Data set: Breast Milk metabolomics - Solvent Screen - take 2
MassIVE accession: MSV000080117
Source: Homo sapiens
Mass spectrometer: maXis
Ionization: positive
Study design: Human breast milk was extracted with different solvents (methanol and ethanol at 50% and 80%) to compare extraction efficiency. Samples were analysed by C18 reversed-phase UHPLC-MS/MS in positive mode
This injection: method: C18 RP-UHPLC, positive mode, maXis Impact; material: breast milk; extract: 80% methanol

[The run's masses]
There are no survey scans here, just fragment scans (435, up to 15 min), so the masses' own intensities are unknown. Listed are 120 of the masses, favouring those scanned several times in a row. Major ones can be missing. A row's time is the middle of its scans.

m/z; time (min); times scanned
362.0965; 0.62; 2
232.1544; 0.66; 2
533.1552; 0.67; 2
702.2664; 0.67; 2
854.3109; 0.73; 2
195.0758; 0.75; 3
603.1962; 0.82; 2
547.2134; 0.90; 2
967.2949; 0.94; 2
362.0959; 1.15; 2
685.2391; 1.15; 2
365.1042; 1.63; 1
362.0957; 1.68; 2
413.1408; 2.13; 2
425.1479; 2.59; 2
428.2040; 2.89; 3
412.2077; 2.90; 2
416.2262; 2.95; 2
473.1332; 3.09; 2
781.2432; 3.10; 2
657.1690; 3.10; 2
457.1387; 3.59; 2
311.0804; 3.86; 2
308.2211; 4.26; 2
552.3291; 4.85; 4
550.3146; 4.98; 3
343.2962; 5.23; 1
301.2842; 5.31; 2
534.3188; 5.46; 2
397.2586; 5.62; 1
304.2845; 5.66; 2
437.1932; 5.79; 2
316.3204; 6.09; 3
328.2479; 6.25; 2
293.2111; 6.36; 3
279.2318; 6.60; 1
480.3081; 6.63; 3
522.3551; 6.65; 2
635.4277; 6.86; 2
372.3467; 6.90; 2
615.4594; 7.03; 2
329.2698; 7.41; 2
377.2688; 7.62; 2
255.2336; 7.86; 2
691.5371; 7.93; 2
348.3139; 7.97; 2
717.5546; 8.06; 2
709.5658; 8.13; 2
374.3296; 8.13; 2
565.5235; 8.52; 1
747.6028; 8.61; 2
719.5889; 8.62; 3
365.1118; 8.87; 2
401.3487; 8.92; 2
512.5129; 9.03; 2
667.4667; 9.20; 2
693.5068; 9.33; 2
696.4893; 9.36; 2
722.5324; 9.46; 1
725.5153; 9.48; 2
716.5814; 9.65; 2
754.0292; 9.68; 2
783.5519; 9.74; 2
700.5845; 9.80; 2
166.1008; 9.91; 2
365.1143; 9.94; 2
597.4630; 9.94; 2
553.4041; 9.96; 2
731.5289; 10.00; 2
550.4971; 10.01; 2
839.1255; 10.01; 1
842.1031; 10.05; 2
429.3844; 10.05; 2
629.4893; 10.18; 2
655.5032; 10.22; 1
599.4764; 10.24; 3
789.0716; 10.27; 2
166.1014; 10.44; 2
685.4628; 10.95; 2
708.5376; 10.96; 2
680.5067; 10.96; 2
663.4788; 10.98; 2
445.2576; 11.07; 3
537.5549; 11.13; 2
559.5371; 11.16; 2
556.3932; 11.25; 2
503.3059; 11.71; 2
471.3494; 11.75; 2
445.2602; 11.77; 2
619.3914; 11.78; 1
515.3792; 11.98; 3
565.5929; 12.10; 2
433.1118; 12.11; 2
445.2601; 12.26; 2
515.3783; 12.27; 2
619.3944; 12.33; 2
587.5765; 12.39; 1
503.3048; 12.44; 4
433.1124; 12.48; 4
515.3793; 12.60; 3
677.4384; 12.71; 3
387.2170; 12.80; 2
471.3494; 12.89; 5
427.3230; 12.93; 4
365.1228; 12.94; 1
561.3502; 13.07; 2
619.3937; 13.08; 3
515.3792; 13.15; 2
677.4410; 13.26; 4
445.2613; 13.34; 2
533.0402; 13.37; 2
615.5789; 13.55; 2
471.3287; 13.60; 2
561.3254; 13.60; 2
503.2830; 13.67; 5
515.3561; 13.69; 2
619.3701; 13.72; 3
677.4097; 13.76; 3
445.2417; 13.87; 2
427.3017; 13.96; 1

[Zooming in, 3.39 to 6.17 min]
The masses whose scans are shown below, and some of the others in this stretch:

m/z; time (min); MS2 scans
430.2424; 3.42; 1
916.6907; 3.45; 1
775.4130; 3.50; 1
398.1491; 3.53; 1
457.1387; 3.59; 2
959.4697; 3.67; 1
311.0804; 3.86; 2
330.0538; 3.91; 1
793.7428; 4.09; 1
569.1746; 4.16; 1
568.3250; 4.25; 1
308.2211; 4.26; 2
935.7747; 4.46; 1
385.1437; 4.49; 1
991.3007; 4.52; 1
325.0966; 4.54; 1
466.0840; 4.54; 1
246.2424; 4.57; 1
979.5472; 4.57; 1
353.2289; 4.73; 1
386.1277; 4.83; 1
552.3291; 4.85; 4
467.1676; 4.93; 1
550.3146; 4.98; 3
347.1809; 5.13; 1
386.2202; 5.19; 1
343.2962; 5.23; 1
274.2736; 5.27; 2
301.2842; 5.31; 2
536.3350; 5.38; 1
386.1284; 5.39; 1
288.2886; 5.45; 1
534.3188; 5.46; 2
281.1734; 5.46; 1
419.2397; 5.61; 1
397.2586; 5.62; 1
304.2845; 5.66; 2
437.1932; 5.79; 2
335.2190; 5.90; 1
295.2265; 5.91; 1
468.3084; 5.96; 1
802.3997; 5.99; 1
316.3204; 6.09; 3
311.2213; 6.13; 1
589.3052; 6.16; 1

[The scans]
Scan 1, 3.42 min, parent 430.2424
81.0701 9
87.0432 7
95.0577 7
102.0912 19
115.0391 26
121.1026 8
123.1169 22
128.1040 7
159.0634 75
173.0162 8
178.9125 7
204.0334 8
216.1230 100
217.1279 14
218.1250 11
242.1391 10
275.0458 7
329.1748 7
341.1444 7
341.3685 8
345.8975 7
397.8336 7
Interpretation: Low-mass fragments fit 121.1026 C9H13+, 87.0432 C4H7O2+.

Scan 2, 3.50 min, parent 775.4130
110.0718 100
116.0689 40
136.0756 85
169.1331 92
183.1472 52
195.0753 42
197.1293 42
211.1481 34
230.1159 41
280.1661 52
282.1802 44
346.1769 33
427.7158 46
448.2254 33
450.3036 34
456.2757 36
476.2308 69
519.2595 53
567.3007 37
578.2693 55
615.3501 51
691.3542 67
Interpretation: Low-mass fragments fit 116.0689 C5H10NO2+.

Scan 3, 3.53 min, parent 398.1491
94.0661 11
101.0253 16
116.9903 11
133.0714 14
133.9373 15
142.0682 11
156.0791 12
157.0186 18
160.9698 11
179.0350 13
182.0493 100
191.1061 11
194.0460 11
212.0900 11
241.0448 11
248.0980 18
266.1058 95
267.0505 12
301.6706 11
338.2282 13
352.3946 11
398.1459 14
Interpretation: Ion formula probably C16H24N5O5S+. Estimated probability 0.62.
Ranked candidates for C16H23N5O5S [M+H]+:
  0.40 2-Methylthioribosyl-trans-zeatin, CSc1nc(NCC=C(C)CO)c2ncn(C3OC(CO)C(O)C3O)c2n1
  0.03 CSc1nc(NC(O)C=C(C)C)c2ncn(C3OC(CO)C(O)C3O)c2n1
  0.57 not listed
Assigned peaks:
  398.1459 precursor
  241.0448 C13H9N2OS+
  191.1061 C12H15O2+
  157.0186 C4H5N4OS+
  156.0791 C11H10N+
  142.0682 C7H12NS+
  94.0661 C6H8N+

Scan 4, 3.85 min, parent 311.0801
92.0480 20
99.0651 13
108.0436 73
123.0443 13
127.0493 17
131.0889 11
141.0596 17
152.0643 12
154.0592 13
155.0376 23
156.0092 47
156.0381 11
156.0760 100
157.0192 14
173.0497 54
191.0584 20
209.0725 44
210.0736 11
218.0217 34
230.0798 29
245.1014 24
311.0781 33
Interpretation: Likely Sulfadimethoxine, COc1cc(NS(=O)(=O)c2ccc(N)cc2)nc(OC)n1 (C12H14N4O4S, [M+H]+). Estimated probability 0.71.
Ranked candidates for C12H14N4O4S [M+H]+:
  0.71 Sulfadimethoxine, COc1cc(NS(=O)(=O)c2ccc(N)cc2)nc(OC)n1
  0.14 sulphamoprine, COc1cc(OC)nc(NS(=O)(=O)c2ccc(N)cc2)n1
  0.10 Sulfadoxine, COc1ncnc(NS(=O)(=O)c2ccc(N)cc2)c1OC
  0.05 not listed
Assigned peaks:
  311.0781 precursor
  245.1014 C12H13N4O2+ (loss of H2O2S)
  173.0497 C5H9N4OS+
  156.0760 C6H10N3O2+ (piece *Nc1cc(OC)nc(OC)n1)
  154.0592 C6H8N3O2+ (piece *Nc1cc(OC)nc(OC)n1)
  127.0493 C5H7N2O2+
  123.0443 C7H7O2+
  108.0436 C6H6NO+
  92.0480 C6H6N+ (piece *c1ccc(N)cc1)

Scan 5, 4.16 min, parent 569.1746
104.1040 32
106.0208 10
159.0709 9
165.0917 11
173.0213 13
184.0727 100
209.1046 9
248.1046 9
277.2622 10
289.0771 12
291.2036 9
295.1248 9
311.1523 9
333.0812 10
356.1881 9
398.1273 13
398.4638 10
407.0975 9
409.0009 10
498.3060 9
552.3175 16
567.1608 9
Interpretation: Formula candidates: C24H33N4O8S2+ 0.22.

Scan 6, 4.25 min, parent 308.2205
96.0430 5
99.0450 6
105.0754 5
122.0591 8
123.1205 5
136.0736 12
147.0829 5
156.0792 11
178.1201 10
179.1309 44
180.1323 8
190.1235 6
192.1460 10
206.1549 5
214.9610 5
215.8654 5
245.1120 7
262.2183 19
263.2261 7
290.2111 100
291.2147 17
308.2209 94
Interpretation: Ion formula probably C18H30NO3+. A better scan would help confirm this. Estimated probability 0.77.
Ranked candidates for C18H29NO3 [M+H]+:
  0.11 1-hydroxy-12-(5-hydroxy-6-methylpyridin-2-yl)dodecan-6-one, Cc1nc(CCCCCCC(=O)CCCCCO)ccc1O
  0.10 O=C(O)CC1(CN2CC3(CCCCC3)CC2=O)CCCCC1
  0.79 not listed
Assigned peaks:
  308.2209 precursor
  290.2111 C18H28NO2+ (loss of H2O)
  262.2183 C17H28NO+ (loss of CH2O2)
  206.1549 C13H20NO+
  190.1235 C12H16NO+
  156.0792 C11H10N+
  122.0591 C7H8NO+
  99.0450 C5H7O2+
  96.0430 C5H6NO+

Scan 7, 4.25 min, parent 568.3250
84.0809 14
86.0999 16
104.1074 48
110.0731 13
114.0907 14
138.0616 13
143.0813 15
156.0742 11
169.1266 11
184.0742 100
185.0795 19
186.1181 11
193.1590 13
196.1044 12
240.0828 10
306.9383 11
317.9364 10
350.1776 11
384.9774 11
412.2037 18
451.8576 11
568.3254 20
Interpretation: Low-mass fragments fit 104.1074 C5H14NO+, 84.0809 C5H10N+. Possible markers: 104.1074 (choline).

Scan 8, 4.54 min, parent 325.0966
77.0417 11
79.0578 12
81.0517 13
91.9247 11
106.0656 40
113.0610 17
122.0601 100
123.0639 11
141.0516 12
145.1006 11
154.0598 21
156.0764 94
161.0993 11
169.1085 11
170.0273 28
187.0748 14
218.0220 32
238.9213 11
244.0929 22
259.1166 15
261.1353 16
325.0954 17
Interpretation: Ion C13H17N4O4S+, likely [M+H]+ of C13H16N4O4S; structure open. Estimated probability 0.80.
Assigned peaks:
  325.0954 precursor
  261.1353 C13H17N4O2+ (loss of O2S)
  259.1166 C13H15N4O2+ (loss of H2O2S)
  218.0220 C6H8N3O4S+
  170.0273 C7H8NO2S+
  169.1085 C7H13N4O+
  156.0764 C6H10N3O2+
  154.0598 C6H8N3O2+
  145.1006 C11H13+
  122.0601 C7H8NO+
  113.0610 C6H9O2+
  106.0656 C7H8N+
  77.0417 C3H9S+

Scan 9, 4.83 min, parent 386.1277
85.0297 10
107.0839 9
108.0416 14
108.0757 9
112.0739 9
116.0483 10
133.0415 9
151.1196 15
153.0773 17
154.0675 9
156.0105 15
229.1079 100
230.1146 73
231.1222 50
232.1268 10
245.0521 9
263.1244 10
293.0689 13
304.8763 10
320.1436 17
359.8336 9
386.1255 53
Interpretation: Ion formula probably C18H20N5O3S+. Estimated probability 0.56.
Assigned peaks:
  386.1255 precursor
  229.1079 C12H13N4O+
  156.0105 C6H6NO2S+
  154.0675 C8H12NS+
  153.0773 C6H9N4O+
  116.0483 C8H6N+
  107.0839 C8H11+
  85.0297 C4H5O2+

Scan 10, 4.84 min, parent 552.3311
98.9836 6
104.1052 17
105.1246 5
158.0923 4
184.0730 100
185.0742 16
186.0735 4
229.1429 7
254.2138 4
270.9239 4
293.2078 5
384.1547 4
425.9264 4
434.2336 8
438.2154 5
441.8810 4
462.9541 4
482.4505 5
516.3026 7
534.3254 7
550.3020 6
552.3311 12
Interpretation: Ion formula probably C26H51NO9P+. A better scan would help confirm this. Estimated probability 0.84.
Assigned peaks:
  552.3311 precursor
  516.3026 C26H47NO7P+ (loss of 2 H2O)
  293.2078 C18H29O3+
  254.2138 C15H28NO2+
  229.1429 C12H21O4+
  184.0730 C5H15NO4P+
  104.1052 C5H14NO+
  98.9836 H4O4P+

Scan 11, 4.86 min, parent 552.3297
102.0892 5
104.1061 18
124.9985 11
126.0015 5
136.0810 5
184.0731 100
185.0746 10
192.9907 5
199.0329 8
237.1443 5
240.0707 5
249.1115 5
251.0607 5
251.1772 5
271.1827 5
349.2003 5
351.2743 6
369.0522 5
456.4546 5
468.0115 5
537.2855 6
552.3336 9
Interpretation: Ion formula probably C26H51NO9P+. Estimated probability 0.54.
Assigned peaks:
  552.3336 precursor
  351.2743 C18H39O6+
  249.1115 C14H17O4+
  192.9907 C5H6O6P+
  184.0731 C5H15NO4P+
  124.9985 C2H6O4P+
  104.1061 C5H14NO+

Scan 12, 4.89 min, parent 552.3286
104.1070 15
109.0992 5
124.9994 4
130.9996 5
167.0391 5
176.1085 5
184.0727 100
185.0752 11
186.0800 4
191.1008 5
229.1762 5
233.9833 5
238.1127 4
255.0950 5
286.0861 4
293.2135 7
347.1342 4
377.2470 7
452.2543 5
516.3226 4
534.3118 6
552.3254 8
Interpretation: Ion formula probably C26H51NO9P+. Estimated probability 0.55.
Assigned peaks:
  552.3254 precursor
  452.2543 C24H39NO5P+
  377.2470 C19H38O5P+
  184.0727 C5H15NO4P+
  176.1085 C11H14NO+
  124.9994 C2H6O4P+
  109.0992 C8H13+
  104.1070 C5H14NO+

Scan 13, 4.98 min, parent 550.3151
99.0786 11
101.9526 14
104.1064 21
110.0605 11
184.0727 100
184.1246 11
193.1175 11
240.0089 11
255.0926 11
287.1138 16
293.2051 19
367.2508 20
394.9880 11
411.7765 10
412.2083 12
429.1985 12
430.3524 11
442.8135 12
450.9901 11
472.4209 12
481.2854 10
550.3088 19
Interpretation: Ion C26H49NO9P+, likely [M+H]+ of C26H48NO9P; structure open. Estimated probability 0.82. Likely class: Glycerophospholipids. A better scan would help confirm this.
Assigned peaks:
  550.3088 precursor
  430.3524 C24H48NO5+
  412.2083 C17H35NO8P+
  184.0727 C5H15NO4P+
  110.0605 C6H8NO+
  104.1064 C5H14NO+
  99.0786 C6H11O+

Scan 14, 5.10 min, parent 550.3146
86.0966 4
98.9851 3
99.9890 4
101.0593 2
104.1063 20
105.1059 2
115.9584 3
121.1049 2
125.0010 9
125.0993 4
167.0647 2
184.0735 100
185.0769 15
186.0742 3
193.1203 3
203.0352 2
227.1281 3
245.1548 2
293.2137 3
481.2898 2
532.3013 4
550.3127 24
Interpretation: Ion C26H49NO9P+, likely [M+H]+ of C26H48NO9P; structure open. Estimated probability 0.83. Likely class: Glycerophospholipids.
Assigned peaks:
  550.3127 precursor
  532.3013 C26H47NO8P+ (loss of H2O)
  125.0010 C2H6O4P+
  104.1063 C5H14NO+

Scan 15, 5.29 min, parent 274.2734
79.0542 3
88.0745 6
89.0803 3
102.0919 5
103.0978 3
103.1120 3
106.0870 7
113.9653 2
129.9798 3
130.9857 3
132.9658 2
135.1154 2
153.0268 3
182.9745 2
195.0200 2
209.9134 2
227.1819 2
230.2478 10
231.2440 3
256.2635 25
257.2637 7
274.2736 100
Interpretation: Ion formula probably C16H36NO2+. Estimated probability 0.84.
Ranked candidates:
  0.28 Palmitic acid, CCCCCCCCCCCCCCCC(=O)O as [M+NH4]+
  0.12 Lauryldiethanolamine, CCCCCCCCCCCCN(CCO)CCO as [M+H]+
  0.60 not listed
Assigned peaks:
  274.2736 precursor
  256.2635 C16H34NO+ (loss of H2O)
  230.2478 C14H32NO+ (loss of C2H4O)
  135.1154 C10H15+
  106.0870 C4H12NO2+
  103.1120 C6H15O+
  102.0919 C5H12NO+
  88.0745 C4H10NO+
  79.0542 C6H7+

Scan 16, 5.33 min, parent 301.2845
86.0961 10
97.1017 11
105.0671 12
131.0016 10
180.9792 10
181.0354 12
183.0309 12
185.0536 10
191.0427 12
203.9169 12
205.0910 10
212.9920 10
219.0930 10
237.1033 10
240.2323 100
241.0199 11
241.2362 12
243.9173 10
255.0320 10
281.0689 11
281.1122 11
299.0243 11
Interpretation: Ion formula probably C17H37N2O2+. A better scan would help confirm this. Some main peaks are unassigned, so the spectrum may be mixed.

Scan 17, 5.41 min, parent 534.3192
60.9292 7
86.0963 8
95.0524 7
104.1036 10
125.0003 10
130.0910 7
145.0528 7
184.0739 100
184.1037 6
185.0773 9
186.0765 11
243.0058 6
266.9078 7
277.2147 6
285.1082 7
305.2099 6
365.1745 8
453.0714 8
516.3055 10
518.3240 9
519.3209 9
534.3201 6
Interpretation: Tentatively the lipid PC 18:2 (C26H48NO8P, [M+H]+). Estimated probability 0.61.
Assigned peaks:
  534.3201 precursor
  516.3055 C26H47NO7P+ (loss of H2O)
  365.1745 C16H30O7P+
  305.2099 C19H29O3+
  285.1082 C10H22O7P+
  277.2147 C18H29O2+
  125.0003 C2H6O4P+
  86.0963 C5H12N+

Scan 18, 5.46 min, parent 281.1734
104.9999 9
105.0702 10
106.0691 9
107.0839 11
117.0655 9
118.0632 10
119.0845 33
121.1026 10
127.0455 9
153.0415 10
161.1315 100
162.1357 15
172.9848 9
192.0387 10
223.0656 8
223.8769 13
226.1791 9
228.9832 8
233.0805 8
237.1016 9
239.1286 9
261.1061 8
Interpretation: Ion formula probably C16H25O4+. Estimated probability 0.84.
Ranked candidates for C16H24O4 [M+H]+:
  0.17 CC1CCCC=CC2CC(O)CC2C(O)C=CC(=O)O1
  0.05 4-epi-8alpha-hydroxy-15-epi-brefeldin C, CC1CCCC=CC2C(O)CCC2C(O)C=CC(=O)O1
  0.78 not listed
Assigned peaks:
  239.1286 C13H19O4+ (loss of C3H6)
  161.1315 C12H17+
  121.1026 C9H13+
  119.0845 C9H11+
  107.0839 C8H11+
  105.0702 C8H9+

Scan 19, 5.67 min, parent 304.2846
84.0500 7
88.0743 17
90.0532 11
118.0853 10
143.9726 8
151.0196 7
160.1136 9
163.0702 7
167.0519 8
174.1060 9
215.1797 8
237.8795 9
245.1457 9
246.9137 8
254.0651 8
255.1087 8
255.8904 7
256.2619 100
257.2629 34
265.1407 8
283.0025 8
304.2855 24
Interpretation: Ion formula probably C17H38NO3+. Estimated probability 0.77.
Assigned peaks:
  304.2855 precursor
  256.2619 C16H34NO+ (loss of CH4O2)
  118.0853 C5H12NO2+
  90.0532 C3H8NO2+
  88.0743 C4H10NO+

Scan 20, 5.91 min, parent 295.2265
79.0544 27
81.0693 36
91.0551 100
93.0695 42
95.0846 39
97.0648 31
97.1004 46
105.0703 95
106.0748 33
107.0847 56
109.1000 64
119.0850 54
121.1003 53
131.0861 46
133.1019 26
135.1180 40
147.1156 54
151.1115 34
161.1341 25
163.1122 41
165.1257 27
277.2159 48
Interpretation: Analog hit: 6-Oxocativic acid | CC1=CC(=O)C2C(C)(C)CCCC2(C)C1CCC(C)CC(=O)O | [M+H]+ | delta -26.0157 | -C2H2. That gives C18H30O3 ([M+H]+). Probably C2H2 fewer; the site is not known. The scaffold is a hypothesis.
Assigned peaks:
  277.2159 C18H29O2+ (loss of H2O)
  165.1257 C11H17O+
  163.1122 C11H15O+
  161.1341 C12H17+
  151.1115 C10H15O+
  147.1156 C11H15+
  135.1180 C10H15+
  133.1019 C10H13+
  131.0861 C10H11+
  121.1003 C9H13+
  119.0850 C9H11+
  109.1000 C8H13+
  107.0847 C8H11+
  105.0703 C8H9+
  97.1004 C7H13+
  97.0648 C6H9O+
  95.0846 C7H11+
  93.0695 C7H9+
  91.0551 C7H7+
  81.0693 C6H9+
  79.0544 C6H7+

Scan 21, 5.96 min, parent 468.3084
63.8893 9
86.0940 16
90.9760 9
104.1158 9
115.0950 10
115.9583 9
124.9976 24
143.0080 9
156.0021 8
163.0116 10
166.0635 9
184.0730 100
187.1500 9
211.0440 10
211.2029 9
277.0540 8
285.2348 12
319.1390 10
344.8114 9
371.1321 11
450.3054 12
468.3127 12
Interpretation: Ion formula probably C22H47NO7P+. Estimated probability 0.76. Likely class: Glycerophospholipids.
Assigned peaks:
  468.3127 precursor
  187.1500 C14H19+
  184.0730 C5H15NO4P+

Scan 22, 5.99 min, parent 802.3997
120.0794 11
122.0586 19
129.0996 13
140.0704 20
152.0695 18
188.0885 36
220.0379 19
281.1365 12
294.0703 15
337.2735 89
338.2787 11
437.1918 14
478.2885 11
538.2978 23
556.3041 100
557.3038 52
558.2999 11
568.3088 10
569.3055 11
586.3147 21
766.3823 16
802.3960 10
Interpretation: Neutral losses: 2 H2O to 766.3823, C12H20O10 to 478.2885.

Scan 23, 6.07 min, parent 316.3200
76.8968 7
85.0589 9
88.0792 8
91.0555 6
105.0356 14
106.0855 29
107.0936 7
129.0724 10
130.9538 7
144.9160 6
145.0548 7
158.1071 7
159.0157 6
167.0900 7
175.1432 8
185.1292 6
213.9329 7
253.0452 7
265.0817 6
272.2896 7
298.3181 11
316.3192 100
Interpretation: Ion formula probably C19H42NO2+. A better scan would help confirm this.

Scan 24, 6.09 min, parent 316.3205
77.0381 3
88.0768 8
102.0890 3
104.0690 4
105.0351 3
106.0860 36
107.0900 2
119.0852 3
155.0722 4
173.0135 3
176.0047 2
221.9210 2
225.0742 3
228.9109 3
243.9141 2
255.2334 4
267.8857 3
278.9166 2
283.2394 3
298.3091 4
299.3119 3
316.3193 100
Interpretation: Ion formula probably C19H42NO2+. A better scan would help confirm this. Estimated probability 0.83.
Ranked candidates:
  0.28 FA 19:0, CCCCCCCCCCCCCCCCCCC(=O)O as [M+NH4]+
  0.06 Methyl stearate, CCCCCCCCCCCCCCCCCC(=O)OC as [M+NH4]+
  0.03 2-[2-hydroxyethyl(pentadecyl)amino]ethanol, CCCCCCCCCCCCCCCN(CCO)CCO as [M+H]+
  0.63 not listed
Assigned peaks:
  316.3193 precursor
  298.3091 C19H40NO+ (loss of H2O)
  106.0860 C4H12NO2+
  104.0690 C4H10NO2+
  88.0768 C4H10NO+

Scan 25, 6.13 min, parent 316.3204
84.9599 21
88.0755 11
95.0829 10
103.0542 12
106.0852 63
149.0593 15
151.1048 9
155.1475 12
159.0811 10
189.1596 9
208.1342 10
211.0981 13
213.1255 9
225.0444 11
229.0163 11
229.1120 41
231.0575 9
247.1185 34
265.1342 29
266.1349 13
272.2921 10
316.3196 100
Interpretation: Ion formula probably C19H42NO2+. A better scan would help confirm this.

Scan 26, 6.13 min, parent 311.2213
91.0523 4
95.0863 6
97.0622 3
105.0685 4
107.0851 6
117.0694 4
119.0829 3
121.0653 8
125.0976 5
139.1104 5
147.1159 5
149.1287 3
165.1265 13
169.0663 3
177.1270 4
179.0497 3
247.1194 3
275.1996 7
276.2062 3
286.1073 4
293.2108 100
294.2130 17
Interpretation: Ion C18H31O4+, likely [M+H]+ of C18H30O4; structure open. Estimated probability 0.88.
Assigned peaks:
  293.2108 C18H29O3+ (loss of H2O)
  275.1996 C18H27O2+ (loss of 2 H2O)
  177.1270 C12H17O+
  165.1265 C11H17O+
  147.1159 C11H15+
  139.1104 C9H15O+
  125.0976 C8H13O+
  121.0653 C8H9O+
  107.0851 C8H11+
  105.0685 C8H9+
  95.0863 C7H11+

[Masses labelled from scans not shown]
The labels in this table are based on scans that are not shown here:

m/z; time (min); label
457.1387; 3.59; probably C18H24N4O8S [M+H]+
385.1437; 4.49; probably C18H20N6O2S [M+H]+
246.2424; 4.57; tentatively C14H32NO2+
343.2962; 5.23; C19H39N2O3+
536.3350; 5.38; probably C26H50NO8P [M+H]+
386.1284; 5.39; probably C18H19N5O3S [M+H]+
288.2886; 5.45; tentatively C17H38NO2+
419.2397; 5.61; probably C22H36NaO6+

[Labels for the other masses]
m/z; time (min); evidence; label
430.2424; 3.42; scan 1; not assigned
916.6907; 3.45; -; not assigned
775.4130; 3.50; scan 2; not assigned
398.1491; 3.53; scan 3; tentatively C16H24N5O5S+
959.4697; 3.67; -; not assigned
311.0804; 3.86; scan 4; likely Sulfadimethoxine, C12H14N4O4S [M+H]+, often an added standard
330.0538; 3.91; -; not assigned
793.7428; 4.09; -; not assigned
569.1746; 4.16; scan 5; not assigned
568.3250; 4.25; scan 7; not assigned
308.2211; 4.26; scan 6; tentatively C18H30NO3+
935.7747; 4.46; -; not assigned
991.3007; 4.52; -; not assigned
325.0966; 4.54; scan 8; probably C13H16N4O4S [M+H]+
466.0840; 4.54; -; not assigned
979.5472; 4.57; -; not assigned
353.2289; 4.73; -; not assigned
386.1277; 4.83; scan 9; tentatively C18H20N5O3S+
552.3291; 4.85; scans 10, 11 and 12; tentatively C26H51NO9P+
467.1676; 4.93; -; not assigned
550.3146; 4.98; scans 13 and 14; probably C26H48NO9P [M+H]+
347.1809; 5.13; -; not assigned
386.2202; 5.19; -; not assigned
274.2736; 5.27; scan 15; tentatively C16H36NO2+
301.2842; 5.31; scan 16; tentatively C17H37N2O2+ (the spectrum may be mixed)
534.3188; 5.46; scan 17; tentatively PC 18:2, C26H48NO8P [M+H]+
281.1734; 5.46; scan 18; tentatively C16H25O4+
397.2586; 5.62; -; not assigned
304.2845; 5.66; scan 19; tentatively C17H38NO3+
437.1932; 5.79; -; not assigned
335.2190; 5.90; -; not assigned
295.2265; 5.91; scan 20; probably C18H30O3 [M+H]+
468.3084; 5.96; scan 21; tentatively C22H47NO7P+
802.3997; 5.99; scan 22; not assigned
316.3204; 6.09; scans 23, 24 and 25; tentatively C19H42NO2+
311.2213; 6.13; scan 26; probably C18H30O4 [M+H]+
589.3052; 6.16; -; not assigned